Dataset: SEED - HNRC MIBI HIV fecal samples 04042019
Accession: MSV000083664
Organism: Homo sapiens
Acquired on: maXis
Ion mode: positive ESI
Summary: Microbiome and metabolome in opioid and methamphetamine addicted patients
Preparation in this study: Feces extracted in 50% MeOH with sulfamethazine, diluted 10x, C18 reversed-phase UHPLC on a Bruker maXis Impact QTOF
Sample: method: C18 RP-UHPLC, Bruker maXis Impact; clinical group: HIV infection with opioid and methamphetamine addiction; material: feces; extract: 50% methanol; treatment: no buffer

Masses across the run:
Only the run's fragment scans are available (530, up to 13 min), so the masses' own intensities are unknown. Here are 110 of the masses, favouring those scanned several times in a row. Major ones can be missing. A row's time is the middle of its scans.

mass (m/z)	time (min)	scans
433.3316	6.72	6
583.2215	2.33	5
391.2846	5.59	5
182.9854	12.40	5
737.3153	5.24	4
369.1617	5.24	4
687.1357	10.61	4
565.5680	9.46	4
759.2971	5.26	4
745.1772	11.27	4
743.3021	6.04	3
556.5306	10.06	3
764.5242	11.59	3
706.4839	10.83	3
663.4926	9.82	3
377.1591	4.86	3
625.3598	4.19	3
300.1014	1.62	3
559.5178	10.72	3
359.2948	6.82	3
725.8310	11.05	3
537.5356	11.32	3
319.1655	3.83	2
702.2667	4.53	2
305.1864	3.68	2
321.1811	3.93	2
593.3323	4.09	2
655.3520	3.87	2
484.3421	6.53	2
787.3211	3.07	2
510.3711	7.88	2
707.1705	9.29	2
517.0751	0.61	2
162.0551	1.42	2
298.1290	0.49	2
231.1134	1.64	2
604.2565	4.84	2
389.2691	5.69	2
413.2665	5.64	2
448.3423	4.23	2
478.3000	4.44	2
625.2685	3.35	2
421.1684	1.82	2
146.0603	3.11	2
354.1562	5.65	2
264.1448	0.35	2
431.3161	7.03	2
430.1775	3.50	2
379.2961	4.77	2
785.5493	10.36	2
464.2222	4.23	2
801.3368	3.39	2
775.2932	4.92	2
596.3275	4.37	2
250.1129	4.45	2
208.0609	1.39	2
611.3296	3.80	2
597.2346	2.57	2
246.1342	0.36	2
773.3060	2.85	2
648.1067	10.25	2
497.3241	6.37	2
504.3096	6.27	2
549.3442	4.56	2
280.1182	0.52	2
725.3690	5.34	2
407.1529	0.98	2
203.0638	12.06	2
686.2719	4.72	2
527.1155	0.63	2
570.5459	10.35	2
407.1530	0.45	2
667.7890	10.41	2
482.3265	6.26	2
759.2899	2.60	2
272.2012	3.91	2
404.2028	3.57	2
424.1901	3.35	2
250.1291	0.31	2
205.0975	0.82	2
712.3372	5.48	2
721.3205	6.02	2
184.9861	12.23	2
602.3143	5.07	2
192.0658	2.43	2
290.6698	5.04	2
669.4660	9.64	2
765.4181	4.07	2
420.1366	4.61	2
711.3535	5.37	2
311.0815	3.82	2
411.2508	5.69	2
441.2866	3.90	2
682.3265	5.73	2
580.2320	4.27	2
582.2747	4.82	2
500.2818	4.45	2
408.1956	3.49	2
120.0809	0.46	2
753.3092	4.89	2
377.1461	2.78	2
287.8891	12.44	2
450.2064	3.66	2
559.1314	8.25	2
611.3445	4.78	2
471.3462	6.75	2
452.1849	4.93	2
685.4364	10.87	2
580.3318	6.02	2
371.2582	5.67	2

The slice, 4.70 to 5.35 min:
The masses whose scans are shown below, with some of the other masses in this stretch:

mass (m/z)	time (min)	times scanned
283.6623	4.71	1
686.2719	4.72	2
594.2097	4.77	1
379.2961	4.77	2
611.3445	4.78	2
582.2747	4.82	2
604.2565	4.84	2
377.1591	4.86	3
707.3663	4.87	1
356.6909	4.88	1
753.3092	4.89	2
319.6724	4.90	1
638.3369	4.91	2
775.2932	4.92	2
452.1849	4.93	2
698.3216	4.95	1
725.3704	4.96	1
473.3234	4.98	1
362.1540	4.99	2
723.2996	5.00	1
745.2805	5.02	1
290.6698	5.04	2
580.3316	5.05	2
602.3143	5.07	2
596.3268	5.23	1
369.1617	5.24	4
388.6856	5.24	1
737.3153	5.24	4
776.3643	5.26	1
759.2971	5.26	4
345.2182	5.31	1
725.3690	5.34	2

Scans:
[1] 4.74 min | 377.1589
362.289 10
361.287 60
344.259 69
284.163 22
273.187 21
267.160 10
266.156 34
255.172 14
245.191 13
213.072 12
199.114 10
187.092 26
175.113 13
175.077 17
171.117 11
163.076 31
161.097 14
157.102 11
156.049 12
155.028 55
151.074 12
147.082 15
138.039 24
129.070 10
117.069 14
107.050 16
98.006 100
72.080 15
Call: Fragments with one fitting formula: 171.117 C13H15+, 157.102 C12H13+, 129.070 C10H9+, 72.080 C4H10N+.

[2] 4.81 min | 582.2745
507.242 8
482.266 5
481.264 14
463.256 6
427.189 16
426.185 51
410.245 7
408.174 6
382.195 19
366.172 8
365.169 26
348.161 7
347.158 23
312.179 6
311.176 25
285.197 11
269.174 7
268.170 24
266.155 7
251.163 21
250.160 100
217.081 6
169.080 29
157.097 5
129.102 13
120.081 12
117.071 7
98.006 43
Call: Tentatively CNC(=O)NC(C(=O)NC(Cc1ccccc1)CC(O)C(Cc1ccccc1)NC(=O)OCc1cncs1)C(C)C (C30H39N5O5S, [M+H]+). Confidence 0.65. Likely class: Carboxylic acids and derivatives.
Fragment ions:
- 98.006 = C4H4NS+
- 117.071 = C9H9+
- 120.081 = C8H10N+
- 129.102 = C6H13N2O+
- 157.097 = C7H13N2O2+
- 169.080 = C8H13N2S+
- 250.160 = C18H20N+
- 285.197 = C18H25N2O+
- 347.158 = C22H23N2S+
- 365.169 = C22H25N2OS+
- 382.195 = C22H28N3OS+
- 408.174 = C23H26N3O2S+
- 426.185 = C23H28N3O3S+
- 481.264 = C27H37N4O2S+
- 507.242 = C28H35N4O3S+ (loss of C2H5NO2)
Chance of each structure for C30H39N5O5S [M+H]+:
- CNC(=O)NC(C(=O)NC(Cc1ccccc1)CC(O)C(Cc1ccccc1)NC(=O)OCc1cncs1)C(C)C 65%
- not listed 35%

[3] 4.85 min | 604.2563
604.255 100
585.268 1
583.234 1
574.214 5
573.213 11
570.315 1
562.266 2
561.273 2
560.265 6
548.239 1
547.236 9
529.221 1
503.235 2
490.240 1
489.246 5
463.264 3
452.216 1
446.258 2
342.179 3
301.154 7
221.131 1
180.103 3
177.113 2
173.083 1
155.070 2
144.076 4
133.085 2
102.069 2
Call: Comes out with scan 2, and together they fit one molecule, C30H39N5O5S, as [M+H]+ there and [M+Na]+ here. The ion is then C30H39N5NaO5S+.
Fragment ions:
- 144.076 = C5H10N3O2+
- 155.070 = C8H11O3+
- 173.083 = C4H14N4NaS+
- 180.103 = C10H14NO2+
- 490.240 = C28H37NNaO3S+
- 560.265 = C29H39N5NaO3S+ (loss of CO2)
- 573.213 = C29H34N4NaO5S+ (loss of CH5N)
- 604.255 = precursor
Chance of each structure for C30H39N5O5S [M+Na]+:
- CNC(=O)NC(C(=O)NC(Cc1ccccc1)CC(O)C(Cc1ccccc1)NC(=O)OCc1cncs1)C(C)C 40%
- not listed 60%

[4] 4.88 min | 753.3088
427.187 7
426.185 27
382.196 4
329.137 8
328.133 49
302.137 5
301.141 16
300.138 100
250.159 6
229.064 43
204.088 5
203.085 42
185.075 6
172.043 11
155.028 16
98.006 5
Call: Tentatively CC(C)C(NC(=O)N(C)Cc1csc(C(C)(O)CO)n1)C(=O)NC(Cc1ccccc1)CC(O)C(Cc1ccccc1)NC(=O)OCc1cncs1 (C37H48N6O7S2, [M+H]+). Confidence 0.63. Likely class: Carboxylic acids and derivatives.
Fragment ions:
- 98.006 = C4H4NS+
- 155.028 = C6H7N2OS+
- 172.043 = C7H10NO2S+
Chance of each structure for C37H48N6O7S2 [M+H]+:
- CC(C)C(NC(=O)N(C)Cc1csc(C(C)(O)CO)n1)C(=O)NC(Cc1ccccc1)CC(O)C(Cc1ccccc1)NC(=O)OCc1cncs1 63%
- CC(C)C(NC(=O)N(C)Cc1csc(C(C)(C)OO)n1)C(=O)NC(Cc1ccccc1)CC(O)C(Cc1ccccc1)NC(=O)OCc1cncs1 8%
- not listed 29%

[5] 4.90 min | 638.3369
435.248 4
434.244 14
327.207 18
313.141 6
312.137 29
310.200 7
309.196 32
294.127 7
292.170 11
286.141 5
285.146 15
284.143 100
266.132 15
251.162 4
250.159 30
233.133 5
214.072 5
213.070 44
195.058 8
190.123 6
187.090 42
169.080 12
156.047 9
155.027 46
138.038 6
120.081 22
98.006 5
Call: Ion C34H48N5O5S+, likely [M+H]+ of C34H47N5O5S; structure open. Confidence 0.80. Likely class: Carboxylic acids and derivatives.
Fragment ions:
- 98.006 = C4H4NS+
- 120.081 = C8H10N+
- 138.038 = C7H8NS+
- 155.027 = C6H7N2OS+
- 156.047 = C7H10NOS+
- 169.080 = C8H13N2S+
- 187.090 = C8H15N2OS+
- 190.123 = C12H16NO+
- 195.058 = C9H11N2OS+
- 266.132 = C13H20N3OS+
- 286.141 = C12H20N3O5+
Chance of each structure for C34H47N5O5S [M+H]+:
- CC(=O)NC(Cc1ccccc1)C(O)CC(Cc1ccccc1)NC(=O)C(NC(=O)N(C)Cc1csc(C(C)(C)O)n1)C(C)C (in silico) 12%
- CC(=O)NC(Cc1ccccc1)CC(O)C(Cc1ccccc1)NC(=O)C(NC(=O)N(C)Cc1csc(C(C)(C)O)n1)C(C)C (in silico) 4%
- not listed 84%

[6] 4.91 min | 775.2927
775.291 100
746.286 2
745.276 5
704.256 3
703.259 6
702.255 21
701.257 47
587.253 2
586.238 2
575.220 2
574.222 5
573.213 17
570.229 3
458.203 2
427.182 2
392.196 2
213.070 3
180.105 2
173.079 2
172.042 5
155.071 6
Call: Appears at about the same time as scan 4, and the two masses fit one molecule, C37H48N6O7S2, as [M+H]+ there and [M+Na]+ here. The ion is then C37H48N6NaO7S2+.
Fragment ions:
- 172.042 = C7H10NO2S+
- 180.105 = C7H18NO2S+
- 775.291 = precursor
Chance of each structure for C37H48N6O7S2 [M+Na]+:
- CC(C)C(NC(=O)N(C)Cc1csc(C(C)(O)CO)n1)C(=O)NC(Cc1ccccc1)CC(O)C(Cc1ccccc1)NC(=O)OCc1cncs1 38%
- CC(C)C(NC(=O)N(C)Cc1csc(C(C)(C)OO)n1)C(=O)NC(Cc1ccccc1)CC(O)C(Cc1ccccc1)NC(=O)OCc1cncs1 28%
- not listed 34%

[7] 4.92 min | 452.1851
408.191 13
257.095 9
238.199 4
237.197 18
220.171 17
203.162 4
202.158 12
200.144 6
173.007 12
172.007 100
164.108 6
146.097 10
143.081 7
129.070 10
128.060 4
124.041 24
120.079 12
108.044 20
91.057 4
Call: Ion formula probably C21H30N3O6S+. Confidence 0.67.
Fragment ions:
- 91.057 = C4H11S+
- 108.044 = C6H6NO+
- 129.070 = C10H9+
- 143.081 = C6H11N2O2+
- 146.097 = C10H12N+
- 172.007 = C6H6NO3S+
- 200.144 = C14H18N+
- 237.197 = C14H25N2O+

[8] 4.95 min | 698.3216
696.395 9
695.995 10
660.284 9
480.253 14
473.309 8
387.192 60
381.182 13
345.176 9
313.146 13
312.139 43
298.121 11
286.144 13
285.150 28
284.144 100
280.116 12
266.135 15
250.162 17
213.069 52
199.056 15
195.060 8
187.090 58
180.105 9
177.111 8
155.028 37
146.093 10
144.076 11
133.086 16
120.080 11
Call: Fragments with one fitting formula: 133.086 C6H13O3+, 120.080 C8H10N+. Often a marker: 133.086 (polyethylene glycol unit); isomers are possible.

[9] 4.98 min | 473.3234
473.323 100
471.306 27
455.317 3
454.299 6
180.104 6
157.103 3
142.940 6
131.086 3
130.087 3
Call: Ion formula probably C27H46NaO5+. This ion alone may not settle the call.

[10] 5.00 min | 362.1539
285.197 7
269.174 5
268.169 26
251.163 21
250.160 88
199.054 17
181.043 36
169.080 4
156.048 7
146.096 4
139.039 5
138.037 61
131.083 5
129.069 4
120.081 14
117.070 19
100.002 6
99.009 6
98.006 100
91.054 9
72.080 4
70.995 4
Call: Ranked ion formulas (unconfirmed): C18H24N3O3S+ 0.56. The first would be C18H23N3O3S as [M+H]+. Under C18H24N3O3S+: fragments: 268.169 C18H22NO+, 181.043 C8H9N2OS+, 169.080 C8H13N2S+, 156.048 C7H10NOS+, 146.096 C10H12N+, 138.037 C7H8NS+, 120.081 C8H10N+, 117.070 C9H9+, 100.002 C3H2NO3+, 98.006 C4H4NS+, 91.054 C7H7+, 72.080 C4H10N+, 70.995 C3H3S+.

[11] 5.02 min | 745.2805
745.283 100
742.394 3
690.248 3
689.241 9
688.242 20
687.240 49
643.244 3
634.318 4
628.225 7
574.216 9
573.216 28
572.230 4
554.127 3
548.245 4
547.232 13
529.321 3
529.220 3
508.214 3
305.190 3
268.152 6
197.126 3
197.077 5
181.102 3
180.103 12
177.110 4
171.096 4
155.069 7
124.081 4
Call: Ion formula probably C36H46N6NaO6S2+. Confidence 0.59.
Fragment ions:
- 155.069 = C6H9N3O2+•
- 180.103 = C10H14NO2+
- 181.102 = C9H18NaS+
- 197.126 = C8H18N2NaO2+
- 745.283 = precursor
Chance of each structure for C36H46N6O6S2 [M+Na]+:
- CC(C)C(NC(=O)NCc1csc(C(C)(C)O)n1)C(=O)NC(Cc1ccccc1)CC(O)C(Cc1ccccc1)NC(=O)OCc1cncs1 (in silico) 17%
- not listed 83%

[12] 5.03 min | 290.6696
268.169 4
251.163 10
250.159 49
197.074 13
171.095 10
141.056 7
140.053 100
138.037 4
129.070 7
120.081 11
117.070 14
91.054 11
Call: No confident match or formula.

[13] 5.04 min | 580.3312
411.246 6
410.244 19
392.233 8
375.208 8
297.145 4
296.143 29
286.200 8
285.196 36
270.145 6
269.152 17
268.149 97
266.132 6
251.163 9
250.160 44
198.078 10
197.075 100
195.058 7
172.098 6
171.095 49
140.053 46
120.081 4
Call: Tentatively CC(C)c1nc(CN(C)C(=O)NC(C(=O)NC(Cc2ccccc2)CC(O)C(N)Cc2ccccc2)C(C)C)cs1 or a related isomer (C32H45N5O3S, [M+H]+). Confidence 0.52. Likely class: Carboxylic acids and derivatives.
Fragment ions:
- 120.081 = C8H10N+
- 140.053 = C7H10NS+
- 171.095 = C8H15N2S+
- 195.058 = C9H11N2OS+
- 197.075 = C9H13N2OS+
- 266.132 = C13H20N3OS+
- 285.196 = C18H25N2O+
- 375.208 = C24H27N2O2+
- 392.233 = C24H30N3O2+
- 410.244 = C24H32N3O3+
Chance of each structure for C32H45N5O3S [M+H]+:
- CC(C)c1nc(CN(C)C(=O)NC(C(=O)NC(Cc2ccccc2)CC(O)C(N)Cc2ccccc2)C(C)C)cs1 48%
- not listed 52%

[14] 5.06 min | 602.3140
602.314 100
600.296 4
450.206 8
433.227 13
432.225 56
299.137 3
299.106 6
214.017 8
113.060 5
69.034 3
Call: Appears at about the same time as scan 13, and together they fit one molecule, C32H45N5O3S, as [M+H]+ there and [M+Na]+ here. Tentatively CC(C)c1nc(CN(C)C(=O)NC(C(=O)NC(Cc2ccccc2)CC(O)C(N)Cc2ccccc2)C(C)C)cs1 (C32H45N5O3S, [M+Na]+). Confidence 0.62. Likely class: Carboxylic acids and derivatives.
Fragment ions:
- 69.034 = C4H5O+
- 113.060 = C6H9O2+
- 214.017 = C9H7N2NaOS+•
- 299.106 = C21H15O2+
- 299.137 = C15H20N2NaO3+
- 432.225 = C24H31N3NaO3+
- 602.314 = precursor
Chance of each structure for C32H45N5O3S [M+Na]+:
- CC(C)c1nc(CN(C)C(=O)NC(C(=O)NC(Cc2ccccc2)CC(O)C(N)Cc2ccccc2)C(C)C)cs1 62%
- CC(C)c1nc(CN(C)C(=O)NC(C(=O)NC(Cc2ccccc2)C(O)CC(N)Cc2ccccc2)C(C)C)cs1 3%
- not listed 35%

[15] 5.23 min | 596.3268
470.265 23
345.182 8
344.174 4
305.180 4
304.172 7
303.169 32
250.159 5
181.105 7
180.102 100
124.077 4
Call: Tentatively CC(C)C(NC(=O)N(C)Cc1csc(C(C)(C)O)n1)C(=O)NC(Cc1ccccc1)CC(O)C(N)Cc1ccccc1 (C32H45N5O4S, [M+H]+). Confidence 0.69.
Fragment ions:
- 180.102 = C10H14NO2+
- 303.169 = C15H21N5O2+•
- 345.182 = C19H25N2O4+
Chance of each structure for C32H45N5O4S [M+H]+:
- CC(C)C(NC(=O)N(C)Cc1csc(C(C)(C)O)n1)C(=O)NC(Cc1ccccc1)CC(O)C(N)Cc1ccccc1 69%
- not listed 31%

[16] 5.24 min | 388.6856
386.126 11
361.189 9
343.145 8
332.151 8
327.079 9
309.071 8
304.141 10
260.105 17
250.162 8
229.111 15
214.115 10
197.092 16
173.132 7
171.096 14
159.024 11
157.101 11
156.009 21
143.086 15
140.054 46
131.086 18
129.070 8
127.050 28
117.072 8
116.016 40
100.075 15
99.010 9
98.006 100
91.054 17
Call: Fragments with one fitting formula: 173.132 C13H17+, 157.101 C12H13+, 143.086 C11H11+, 129.070 C10H9+, 127.050 C5H7N2O2+, 91.054 C7H7+. Often a marker: 91.054 (benzyl or tropylium); isomers are possible.

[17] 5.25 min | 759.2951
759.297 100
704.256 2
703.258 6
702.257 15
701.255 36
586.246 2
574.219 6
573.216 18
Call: Tentatively Hydroxy Ritonavir, CC(C)C(NC(=O)N(C)Cc1csc(C(C)(C)O)n1)C(=O)NC(Cc1ccccc1)CC(O)C(Cc1ccccc1)NC(=O)OCc1cncs1 (C37H48N6O6S2, [M+Na]+). Confidence 0.57. Likely class: Carboxylic acids and derivatives.
Chance of each structure for C37H48N6O6S2 [M+Na]+:
- Hydroxy Ritonavir, CC(C)C(NC(=O)N(C)Cc1csc(C(C)(C)O)n1)C(=O)NC(Cc1ccccc1)CC(O)C(Cc1ccccc1)NC(=O)OCc1cncs1 57%
- not listed 43%

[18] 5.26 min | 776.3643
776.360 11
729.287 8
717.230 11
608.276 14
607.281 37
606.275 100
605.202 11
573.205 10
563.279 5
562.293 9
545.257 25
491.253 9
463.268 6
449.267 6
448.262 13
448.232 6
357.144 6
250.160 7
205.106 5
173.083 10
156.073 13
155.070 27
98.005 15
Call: Likely Cobicistat, CC(C)c1nc(CN(C)C(=O)NC(CCN2CCOCC2)C(=O)NC(CCC(Cc2ccccc2)NC(=O)OCc2cncs2)Cc2ccccc2)cs1 (C40H53N7O5S2, [M+H]+). Confidence 0.89. Likely class: Carboxylic acids and derivatives.
Fragment ions:
- 98.005 = C4H4NS+ (*Cc1cncs1)
- 155.070 = C8H11O3+
- 173.083 = C9H9N4+
- 205.106 = C9H17O5+
- 605.202 = C30H33N6O4S2+
- 606.275 = C32H40N5O5S+
- 608.276 = C37H42N3OS2+
- 776.360 = precursor
Chance of each structure for C40H53N7O5S2 [M+H]+:
- Cobicistat, CC(C)c1nc(CN(C)C(=O)NC(CCN2CCOCC2)C(=O)NC(CCC(Cc2ccccc2)NC(=O)OCc2cncs2)Cc2ccccc2)cs1 89%
- not listed 11%

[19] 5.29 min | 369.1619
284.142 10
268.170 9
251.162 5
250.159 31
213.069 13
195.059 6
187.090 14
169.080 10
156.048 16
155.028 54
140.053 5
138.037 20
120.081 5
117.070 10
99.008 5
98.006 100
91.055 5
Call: Fragments with one fitting formula: 120.081 C8H10N+, 117.070 C9H9+.

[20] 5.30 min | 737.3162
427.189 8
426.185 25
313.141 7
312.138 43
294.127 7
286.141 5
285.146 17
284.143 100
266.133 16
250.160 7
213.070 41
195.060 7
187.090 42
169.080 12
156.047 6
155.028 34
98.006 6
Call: Comes out with scan 17, and the two masses fit one molecule, C37H48N6O6S2, as [M+Na]+ there and [M+H]+ here. Tentatively Hydroxy Ritonavir, CC(C)C(NC(=O)N(C)Cc1csc(C(C)(C)O)n1)C(=O)NC(Cc1ccccc1)CC(O)C(Cc1ccccc1)NC(=O)OCc1cncs1 (C37H48N6O6S2, [M+H]+). Confidence 0.67. Likely class: Carboxylic acids and derivatives.
Fragment ions:
- 98.006 = C4H4NS+
- 155.028 = C6H7N2OS+
- 169.080 = C8H13N2S+
- 187.090 = C8H15N2OS+
- 195.060 = C9H11N2OS+
- 266.133 = C13H20N3OS+
Chance of each structure for C37H48N6O6S2 [M+H]+:
- Hydroxy Ritonavir, CC(C)C(NC(=O)N(C)Cc1csc(C(C)(C)O)n1)C(=O)NC(Cc1ccccc1)CC(O)C(Cc1ccccc1)NC(=O)OCc1cncs1 67%
- not listed 33%

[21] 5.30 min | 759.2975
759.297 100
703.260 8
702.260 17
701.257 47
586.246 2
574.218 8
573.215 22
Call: Tentatively Hydroxy Ritonavir, CC(C)C(NC(=O)N(C)Cc1csc(C(C)(C)O)n1)C(=O)NC(Cc1ccccc1)CC(O)C(Cc1ccccc1)NC(=O)OCc1cncs1 (C37H48N6O6S2, [M+Na]+). Confidence 0.57. Likely class: Carboxylic acids and derivatives.
Chance of each structure for C37H48N6O6S2 [M+Na]+:
- Hydroxy Ritonavir, CC(C)C(NC(=O)N(C)Cc1csc(C(C)(C)O)n1)C(=O)NC(Cc1ccccc1)CC(O)C(Cc1ccccc1)NC(=O)OCc1cncs1 57%
- not listed 43%

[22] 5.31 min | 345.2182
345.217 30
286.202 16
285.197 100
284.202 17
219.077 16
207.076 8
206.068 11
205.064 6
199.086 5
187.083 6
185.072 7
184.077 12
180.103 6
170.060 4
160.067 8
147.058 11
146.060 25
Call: Ion C20H29N2O3+, likely [M+H]+ of C20H28N2O3; structure open. Confidence 0.84.
Fragment ions:
- 146.060 = C9H8NO+
- 170.060 = C11H8NO+
- 180.103 = C10H14NO2+
- 199.086 = C12H11N2O+
- 206.068 = C10H10N2O3+•
- 207.076 = C10H11N2O3+
- 219.077 = C11H11N2O3+
- 284.202 = C19H26NO+ (loss of CH3NO2)
- 285.197 = C18H25N2O+ (loss of C2H4O2)
- 345.217 = precursor

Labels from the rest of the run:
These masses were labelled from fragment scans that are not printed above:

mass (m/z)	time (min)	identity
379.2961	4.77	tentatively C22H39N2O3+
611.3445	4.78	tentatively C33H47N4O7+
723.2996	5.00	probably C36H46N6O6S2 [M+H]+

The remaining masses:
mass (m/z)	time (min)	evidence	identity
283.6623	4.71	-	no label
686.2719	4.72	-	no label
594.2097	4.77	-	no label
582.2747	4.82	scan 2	tentatively CNC(=O)NC(C(=O)NC(Cc1ccccc1)CC(O)C(Cc1ccccc1)NC(=O)OCc1cncs1)C(C)C, C30H39N5O5S [M+H]+
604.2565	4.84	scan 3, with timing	probably [M+Na]+ of the molecule that gives 582.2747 (C30H39N5O5S)
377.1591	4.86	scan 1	no label
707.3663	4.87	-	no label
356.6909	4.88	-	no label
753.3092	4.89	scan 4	tentatively CC(C)C(NC(=O)N(C)Cc1csc(C(C)(O)CO)n1)C(=O)NC(Cc1ccccc1)CC(O)C(Cc1ccccc1)NC(=O)OCc1cncs1, C37H48N6O7S2 [M+H]+
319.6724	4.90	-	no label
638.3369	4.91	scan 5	probably C34H47N5O5S [M+H]+
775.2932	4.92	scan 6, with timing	probably [M+Na]+ of the molecule that gives 753.3092 (C37H48N6O7S2)
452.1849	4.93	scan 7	tentatively C21H30N3O6S+
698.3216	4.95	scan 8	no label
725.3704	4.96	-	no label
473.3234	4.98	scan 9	tentatively C27H46NaO5+
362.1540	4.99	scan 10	no label
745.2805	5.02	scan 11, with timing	probably [M+Na]+ of the molecule that gives 723.2996 (C36H46N6O6S2)
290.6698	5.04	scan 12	no label
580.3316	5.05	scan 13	tentatively CC(C)c1nc(CN(C)C(=O)NC(C(=O)NC(Cc2ccccc2)CC(O)C(N)Cc2ccccc2)C(C)C)cs1 or an isomer, C32H45N5O3S [M+H]+
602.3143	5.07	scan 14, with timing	probably [M+Na]+ of the molecule that gives 580.3316 (C32H45N5O3S)
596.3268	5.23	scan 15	tentatively CC(C)C(NC(=O)N(C)Cc1csc(C(C)(C)O)n1)C(=O)NC(Cc1ccccc1)CC(O)C(N)Cc1ccccc1, C32H45N5O4S [M+H]+
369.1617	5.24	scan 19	no label
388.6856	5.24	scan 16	no label
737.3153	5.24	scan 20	tentatively Hydroxy Ritonavir, C37H48N6O6S2 [M+H]+
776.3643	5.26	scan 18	likely Cobicistat, C40H53N7O5S2 [M+H]+
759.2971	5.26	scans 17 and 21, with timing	probably [M+Na]+ of the molecule that gives 737.3153 (tentatively Hydroxy Ritonavir)
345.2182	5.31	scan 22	probably C20H28N2O3 [M+H]+
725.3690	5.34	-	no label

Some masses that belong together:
- At 4.82 min, 2 masses probably come from one molecule, tentatively CNC(=O)NC(C(=O)NC(Cc1ccccc1)CC(O)C(Cc1ccccc1)NC(=O)OCc1cncs1)C(C)C (C30H39N5O5S): 582.2747 [M+H]+ and 604.2565 [M+Na]+.
- At 4.89 min, 2 masses probably come from one molecule, tentatively CC(C)C(NC(=O)N(C)Cc1csc(C(C)(O)CO)n1)C(=O)NC(Cc1ccccc1)CC(O)C(Cc1ccccc1)NC(=O)OCc1cncs1 (C37H48N6O7S2): 753.3092 [M+H]+ and 775.2932 [M+Na]+.
- At 5.00 min, 2 masses probably come from one molecule, C36H46N6O6S2: 723.2996 [M+H]+ and 745.2805 [M+Na]+.
- At 5.05 min, 2 masses probably come from one molecule, tentatively CC(C)c1nc(CN(C)C(=O)NC(C(=O)NC(Cc2ccccc2)CC(O)C(N)Cc2ccccc2)C(C)C)cs1 or an isomer (C32H45N5O3S): 580.3316 [M+H]+ and 602.3143 [M+Na]+.
- At 5.24 min, 2 masses probably come from one molecule, tentatively Hydroxy Ritonavir (C37H48N6O6S2): 737.3153 [M+H]+ and 759.2971 [M+Na]+.